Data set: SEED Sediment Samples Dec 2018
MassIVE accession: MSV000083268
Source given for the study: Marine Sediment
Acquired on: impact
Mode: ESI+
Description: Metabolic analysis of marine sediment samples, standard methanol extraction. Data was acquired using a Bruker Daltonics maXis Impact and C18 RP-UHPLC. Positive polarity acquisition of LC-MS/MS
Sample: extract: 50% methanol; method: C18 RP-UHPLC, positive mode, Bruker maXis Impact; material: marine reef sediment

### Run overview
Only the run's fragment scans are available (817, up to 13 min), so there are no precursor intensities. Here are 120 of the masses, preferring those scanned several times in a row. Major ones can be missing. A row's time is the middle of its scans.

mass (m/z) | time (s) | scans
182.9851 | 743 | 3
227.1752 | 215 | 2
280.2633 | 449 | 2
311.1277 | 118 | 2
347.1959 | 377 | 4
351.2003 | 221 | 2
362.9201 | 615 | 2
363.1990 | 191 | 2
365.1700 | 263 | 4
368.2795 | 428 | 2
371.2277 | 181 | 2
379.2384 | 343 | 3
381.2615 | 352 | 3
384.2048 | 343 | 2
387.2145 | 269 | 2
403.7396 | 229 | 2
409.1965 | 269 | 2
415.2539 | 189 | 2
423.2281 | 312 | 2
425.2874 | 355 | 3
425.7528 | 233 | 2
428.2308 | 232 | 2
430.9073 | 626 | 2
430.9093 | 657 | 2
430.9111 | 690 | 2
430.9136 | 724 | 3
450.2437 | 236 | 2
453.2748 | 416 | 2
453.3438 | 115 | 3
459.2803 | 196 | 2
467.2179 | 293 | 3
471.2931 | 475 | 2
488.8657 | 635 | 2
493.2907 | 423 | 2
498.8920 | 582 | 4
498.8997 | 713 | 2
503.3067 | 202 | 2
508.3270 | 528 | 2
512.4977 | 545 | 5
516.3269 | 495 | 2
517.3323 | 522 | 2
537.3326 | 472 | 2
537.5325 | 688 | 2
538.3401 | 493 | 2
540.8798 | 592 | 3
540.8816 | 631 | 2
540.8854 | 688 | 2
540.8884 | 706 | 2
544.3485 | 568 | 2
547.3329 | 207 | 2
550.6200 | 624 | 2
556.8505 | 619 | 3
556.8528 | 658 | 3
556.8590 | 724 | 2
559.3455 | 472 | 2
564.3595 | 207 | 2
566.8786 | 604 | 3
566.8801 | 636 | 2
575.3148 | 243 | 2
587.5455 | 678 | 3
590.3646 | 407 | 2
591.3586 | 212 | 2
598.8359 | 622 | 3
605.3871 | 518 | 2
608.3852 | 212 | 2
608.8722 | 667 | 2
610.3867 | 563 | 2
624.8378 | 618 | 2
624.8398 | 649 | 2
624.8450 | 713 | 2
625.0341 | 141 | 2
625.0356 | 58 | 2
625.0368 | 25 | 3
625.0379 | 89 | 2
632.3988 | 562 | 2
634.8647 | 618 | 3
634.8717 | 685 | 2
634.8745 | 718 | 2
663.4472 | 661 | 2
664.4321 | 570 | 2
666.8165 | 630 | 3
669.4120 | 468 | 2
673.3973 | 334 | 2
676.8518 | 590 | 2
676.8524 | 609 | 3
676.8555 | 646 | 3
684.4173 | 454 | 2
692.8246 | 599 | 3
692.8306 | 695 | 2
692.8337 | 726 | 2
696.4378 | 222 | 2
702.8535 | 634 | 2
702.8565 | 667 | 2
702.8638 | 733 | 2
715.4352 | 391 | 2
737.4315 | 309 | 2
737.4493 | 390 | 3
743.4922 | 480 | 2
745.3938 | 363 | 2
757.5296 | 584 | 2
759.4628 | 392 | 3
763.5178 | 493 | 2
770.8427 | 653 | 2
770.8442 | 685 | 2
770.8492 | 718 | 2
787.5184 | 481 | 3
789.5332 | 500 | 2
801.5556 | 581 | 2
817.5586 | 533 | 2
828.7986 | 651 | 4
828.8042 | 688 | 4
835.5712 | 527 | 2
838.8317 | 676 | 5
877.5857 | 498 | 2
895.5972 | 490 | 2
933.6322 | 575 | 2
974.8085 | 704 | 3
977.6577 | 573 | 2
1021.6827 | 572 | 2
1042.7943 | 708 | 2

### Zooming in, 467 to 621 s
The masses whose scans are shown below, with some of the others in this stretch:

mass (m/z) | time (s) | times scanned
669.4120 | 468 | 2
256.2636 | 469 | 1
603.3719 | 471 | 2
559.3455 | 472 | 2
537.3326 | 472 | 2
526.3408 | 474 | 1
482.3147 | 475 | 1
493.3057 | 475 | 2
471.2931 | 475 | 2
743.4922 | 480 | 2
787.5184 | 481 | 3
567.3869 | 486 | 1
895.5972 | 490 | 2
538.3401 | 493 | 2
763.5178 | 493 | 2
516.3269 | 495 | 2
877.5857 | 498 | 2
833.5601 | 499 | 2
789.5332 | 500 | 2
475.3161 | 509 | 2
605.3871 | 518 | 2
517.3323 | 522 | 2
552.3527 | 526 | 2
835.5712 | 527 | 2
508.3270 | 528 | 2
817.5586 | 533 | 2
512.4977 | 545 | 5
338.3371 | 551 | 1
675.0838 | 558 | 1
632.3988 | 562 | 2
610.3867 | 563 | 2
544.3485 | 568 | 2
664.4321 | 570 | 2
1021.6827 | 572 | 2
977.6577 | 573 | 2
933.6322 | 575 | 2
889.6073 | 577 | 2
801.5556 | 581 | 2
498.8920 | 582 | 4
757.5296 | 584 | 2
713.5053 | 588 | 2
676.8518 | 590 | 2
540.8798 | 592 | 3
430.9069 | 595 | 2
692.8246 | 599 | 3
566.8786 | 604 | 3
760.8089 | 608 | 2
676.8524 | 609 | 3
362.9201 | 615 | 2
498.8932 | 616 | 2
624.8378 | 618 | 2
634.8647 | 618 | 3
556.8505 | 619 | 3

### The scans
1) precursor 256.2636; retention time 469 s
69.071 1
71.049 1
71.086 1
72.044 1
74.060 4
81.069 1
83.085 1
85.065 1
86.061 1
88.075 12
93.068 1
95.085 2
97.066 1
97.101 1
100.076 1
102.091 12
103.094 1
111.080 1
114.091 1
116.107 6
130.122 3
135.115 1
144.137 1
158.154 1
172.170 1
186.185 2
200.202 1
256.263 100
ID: [M+H]+ of C16H33NO; probably amylamine-C11:0, CCCCCCCCCCC(=O)NCCCCC or a near isomer. (p = 0.72). Likely class: Fatty Acyls.
Peak formulas, by exact mass:
- m/z 71.049 C4H7O+ (C12H27N lost)
- m/z 71.086 C5H11+ (C11H23NO lost)
- m/z 72.044 C3H6NO+ (C13H28 lost)
- m/z 74.060 C3H8NO+ (C13H26 lost)
- m/z 81.069 C6H9+
- m/z 83.085 C6H11+ (C10H23NO lost)
- m/z 85.065 C5H9O+ (C11H25N lost)
- m/z 88.075 C4H10NO+ (C12H24 lost)
- m/z 95.085 C7H11+
- m/z 97.101 C7H13+ (C9H21NO lost)
- m/z 102.091 C5H12NO+ (C11H22 lost)
- m/z 111.080 C7H11O+
- m/z 114.091 C6H12NO+ (C10H22 lost)
- m/z 116.107 C6H14NO+ (C10H20 lost)
- m/z 130.122 C7H16NO+ (C9H18 lost)
- m/z 144.137 C8H18NO+ (C8H16 lost)
- m/z 158.154 C9H20NO+ (C7H14 lost)
- m/z 186.185 C11H24NO+ (C5H10 lost)
- m/z 256.263 precursor

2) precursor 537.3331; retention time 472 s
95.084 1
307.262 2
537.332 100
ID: Ion formula probably C32H45N2O5+. (p = 0.54).
Peak formulas, by exact mass:
- m/z 307.262 C20H35O2+
- m/z 537.332 precursor

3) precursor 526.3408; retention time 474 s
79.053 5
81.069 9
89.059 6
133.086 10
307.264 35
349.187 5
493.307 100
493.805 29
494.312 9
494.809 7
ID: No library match. Formula: undetermined. Small ions: 89.059 C4H9O2+, 81.069 C6H9+, 79.053 C6H7+.

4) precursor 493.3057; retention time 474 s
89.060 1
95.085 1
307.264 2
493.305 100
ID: Ion formula probably C30H41N2O4+. This scan alone may not settle the call.

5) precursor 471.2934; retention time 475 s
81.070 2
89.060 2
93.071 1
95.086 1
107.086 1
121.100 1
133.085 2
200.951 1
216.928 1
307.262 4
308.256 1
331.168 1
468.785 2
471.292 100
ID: Ion formula probably C25H43O8+. This scan alone may not settle the call. (p = 0.69).
Peak formulas, by exact mass:
- m/z 81.070 C6H9+
- m/z 89.060 C4H9O2+
- m/z 95.086 C7H11+
- m/z 107.086 C8H11+
- m/z 121.100 C9H13+
- m/z 133.085 C6H13O3+
- m/z 307.262 C20H35O2+ (C5H8O6 lost)
- m/z 471.292 precursor

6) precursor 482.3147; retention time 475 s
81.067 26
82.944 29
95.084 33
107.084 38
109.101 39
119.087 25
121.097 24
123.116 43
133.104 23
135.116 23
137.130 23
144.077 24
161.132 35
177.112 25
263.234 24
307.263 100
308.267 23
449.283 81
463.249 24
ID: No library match. Formula: undetermined. Small ions: 161.132 C12H17+, 135.116 C10H15+, 123.116 C9H15+, 121.097 C4H13N2O2+, 109.101 C8H13+.

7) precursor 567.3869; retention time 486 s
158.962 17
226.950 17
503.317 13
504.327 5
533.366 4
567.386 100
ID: Ion formula probably C30H56NaO8+. This scan alone may not settle the call.

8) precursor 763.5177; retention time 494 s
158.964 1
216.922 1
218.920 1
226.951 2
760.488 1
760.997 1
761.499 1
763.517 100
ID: Ion formula probably C38H76NaO13+. This scan alone may not settle the call.

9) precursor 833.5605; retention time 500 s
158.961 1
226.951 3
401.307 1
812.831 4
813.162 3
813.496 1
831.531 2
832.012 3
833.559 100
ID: Ion formula probably C42H82NaO14+. Another ion of the same compound would help confirm this.

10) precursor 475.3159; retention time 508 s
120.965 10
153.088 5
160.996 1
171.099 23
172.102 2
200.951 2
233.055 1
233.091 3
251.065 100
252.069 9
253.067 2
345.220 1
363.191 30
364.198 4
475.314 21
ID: Likely formula C23H49O6P ([M+Na]+, ion C23H49NaO6P+). (p = 0.79).
Peak formulas, by exact mass:
- m/z 153.088 C7H14NaO2+
- m/z 171.099 C7H16NaO3+
- m/z 251.065 C7H17NaO6P+
- m/z 363.191 C15H33NaO6P+ (C8H16 lost)
- m/z 475.314 precursor

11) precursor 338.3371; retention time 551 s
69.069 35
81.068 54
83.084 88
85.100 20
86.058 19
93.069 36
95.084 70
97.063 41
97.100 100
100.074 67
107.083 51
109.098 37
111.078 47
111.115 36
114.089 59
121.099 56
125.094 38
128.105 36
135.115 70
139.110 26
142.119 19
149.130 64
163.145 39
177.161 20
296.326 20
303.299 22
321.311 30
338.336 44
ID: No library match. Formula: undetermined. Precursor loses H2O + NH3 to 303.299, C2H2O to 296.326.

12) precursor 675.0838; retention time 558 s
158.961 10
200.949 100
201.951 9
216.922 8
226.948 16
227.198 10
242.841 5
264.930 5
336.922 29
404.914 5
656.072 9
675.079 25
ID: Reads as inorganic or metal-containing ion. (p = 0.80)

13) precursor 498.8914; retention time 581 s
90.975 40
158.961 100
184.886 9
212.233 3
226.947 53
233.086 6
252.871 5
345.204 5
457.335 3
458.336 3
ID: Reads as inorganic or metal-containing ion. (p = 0.80)

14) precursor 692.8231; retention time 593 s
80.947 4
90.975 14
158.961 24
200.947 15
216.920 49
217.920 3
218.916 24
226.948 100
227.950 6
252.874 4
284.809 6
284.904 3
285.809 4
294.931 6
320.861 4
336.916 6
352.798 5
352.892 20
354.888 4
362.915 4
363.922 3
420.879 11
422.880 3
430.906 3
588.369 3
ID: Reads as inorganic or metal-containing ion. (p = 0.80)

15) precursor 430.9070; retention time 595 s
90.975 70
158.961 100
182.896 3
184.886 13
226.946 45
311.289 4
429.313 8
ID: Reads as inorganic or metal-containing ion. (p = 0.80)

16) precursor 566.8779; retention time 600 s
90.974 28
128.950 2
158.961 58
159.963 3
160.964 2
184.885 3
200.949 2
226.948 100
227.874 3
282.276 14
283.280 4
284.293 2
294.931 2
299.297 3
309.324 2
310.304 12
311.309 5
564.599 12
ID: Reads as inorganic or metal-containing ion. (p = 0.80)

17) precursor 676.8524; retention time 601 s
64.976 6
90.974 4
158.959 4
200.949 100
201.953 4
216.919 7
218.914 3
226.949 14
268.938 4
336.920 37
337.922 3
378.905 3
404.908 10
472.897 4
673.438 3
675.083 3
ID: Reads as inorganic or metal-containing ion. (p = 0.80)

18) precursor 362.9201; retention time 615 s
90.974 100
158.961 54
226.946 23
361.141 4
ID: Reads as inorganic or metal-containing ion. (p = 0.80)

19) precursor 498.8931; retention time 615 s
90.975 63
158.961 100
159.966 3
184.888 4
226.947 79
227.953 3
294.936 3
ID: Reads as inorganic or metal-containing ion. (p = 0.80)

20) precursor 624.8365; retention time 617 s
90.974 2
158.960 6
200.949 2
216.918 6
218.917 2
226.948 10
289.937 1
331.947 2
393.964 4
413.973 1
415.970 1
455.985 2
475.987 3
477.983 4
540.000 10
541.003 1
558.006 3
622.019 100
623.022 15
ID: Reads as inorganic or metal-containing ion. (p = 0.80)

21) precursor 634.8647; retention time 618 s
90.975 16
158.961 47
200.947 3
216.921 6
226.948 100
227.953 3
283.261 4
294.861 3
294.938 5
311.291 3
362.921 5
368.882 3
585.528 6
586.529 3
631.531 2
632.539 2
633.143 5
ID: Reads as inorganic or metal-containing ion. (p = 0.80)

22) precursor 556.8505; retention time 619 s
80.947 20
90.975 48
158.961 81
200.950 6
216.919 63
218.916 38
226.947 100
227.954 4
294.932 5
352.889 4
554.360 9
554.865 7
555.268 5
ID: Reads as inorganic or metal-containing ion. (p = 0.80)

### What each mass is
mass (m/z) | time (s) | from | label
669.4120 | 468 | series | probably an ethoxylated polymer, one of a series 44.026 Da apart in neutral mass
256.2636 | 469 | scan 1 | likely amylamine-C11:0 or an isomer, C16H33NO [M+H]+
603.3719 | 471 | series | probably an ethoxylated polymer, one of a series 44.026 Da apart in neutral mass
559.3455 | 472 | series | probably an ethoxylated polymer, one of a series 44.026 Da apart in neutral mass
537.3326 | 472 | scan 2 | tentatively C32H45N2O5+
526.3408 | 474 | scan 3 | not assigned
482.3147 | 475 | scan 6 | not assigned
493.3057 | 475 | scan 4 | tentatively C30H41N2O4+
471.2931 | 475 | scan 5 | tentatively C25H43O8+, in a PEG-type series, so probably a contaminant
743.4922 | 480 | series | probably an ethoxylated polymer, one of a series 44.026 Da apart in neutral mass
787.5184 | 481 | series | probably an ethoxylated polymer, one of a series 44.026 Da apart in neutral mass
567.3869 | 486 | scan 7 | tentatively C30H56NaO8+
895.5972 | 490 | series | probably an ethoxylated polymer, one of a series 44.026 Da apart in neutral mass
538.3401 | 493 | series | probably an ethoxylated polymer, one of a series 44.026 Da apart in neutral mass
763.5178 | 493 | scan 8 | tentatively C38H76NaO13+, in a PEG-type series, so probably a contaminant
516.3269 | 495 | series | probably an ethoxylated polymer, one of a series 44.026 Da apart in neutral mass
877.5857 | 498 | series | probably an ethoxylated polymer, one of a series 44.026 Da apart in neutral mass
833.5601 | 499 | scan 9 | tentatively C42H82NaO14+, in a PEG-type series, so probably a contaminant
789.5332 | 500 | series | probably an ethoxylated polymer, one of a series 44.026 Da apart in neutral mass
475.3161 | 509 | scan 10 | probably C23H49O6P [M+Na]+
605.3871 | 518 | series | probably an ethoxylated polymer, one of a series 44.026 Da apart in neutral mass
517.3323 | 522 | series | probably an ethoxylated polymer, one of a series 44.026 Da apart in neutral mass
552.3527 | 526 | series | probably an ethoxylated polymer, one of a series 44.026 Da apart in neutral mass
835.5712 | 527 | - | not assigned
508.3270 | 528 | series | probably an ethoxylated polymer, one of a series 44.026 Da apart in neutral mass
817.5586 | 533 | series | probably an ethoxylated polymer, one of a series 44.026 Da apart in neutral mass
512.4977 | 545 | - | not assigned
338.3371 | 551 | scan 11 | not assigned
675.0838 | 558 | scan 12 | probably an inorganic or metal-containing ion
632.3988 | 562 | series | probably an ethoxylated polymer, one of a series 44.026 Da apart in neutral mass
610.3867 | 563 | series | probably an ethoxylated polymer, one of a series 44.026 Da apart in neutral mass
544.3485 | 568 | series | probably an ethoxylated polymer, one of a series 44.026 Da apart in neutral mass
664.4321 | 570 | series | probably an ethoxylated polymer, one of a series 44.026 Da apart in neutral mass
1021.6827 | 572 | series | probably an ethoxylated polymer, one of a series 44.026 Da apart in neutral mass
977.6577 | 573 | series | probably an ethoxylated polymer, one of a series 44.026 Da apart in neutral mass
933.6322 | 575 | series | probably an ethoxylated polymer, one of a series 44.026 Da apart in neutral mass
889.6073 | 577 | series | probably an ethoxylated polymer, one of a series 44.026 Da apart in neutral mass
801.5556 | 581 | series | probably an ethoxylated polymer, one of a series 44.026 Da apart in neutral mass
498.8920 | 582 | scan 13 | probably an inorganic or metal-containing ion
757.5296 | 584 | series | probably an ethoxylated polymer, one of a series 44.026 Da apart in neutral mass
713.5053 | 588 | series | probably an ethoxylated polymer, one of a series 44.026 Da apart in neutral mass
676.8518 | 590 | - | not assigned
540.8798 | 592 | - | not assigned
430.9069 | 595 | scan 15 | probably an inorganic or metal-containing ion
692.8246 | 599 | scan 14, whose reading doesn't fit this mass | not assigned
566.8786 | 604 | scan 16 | probably an inorganic or metal-containing ion
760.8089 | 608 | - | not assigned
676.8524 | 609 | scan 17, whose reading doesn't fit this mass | not assigned
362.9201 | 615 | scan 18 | probably an inorganic or metal-containing ion
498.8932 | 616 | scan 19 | probably an inorganic or metal-containing ion
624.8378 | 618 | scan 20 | probably an inorganic or metal-containing ion
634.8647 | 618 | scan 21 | probably an inorganic or metal-containing ion
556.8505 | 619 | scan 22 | probably an inorganic or metal-containing ion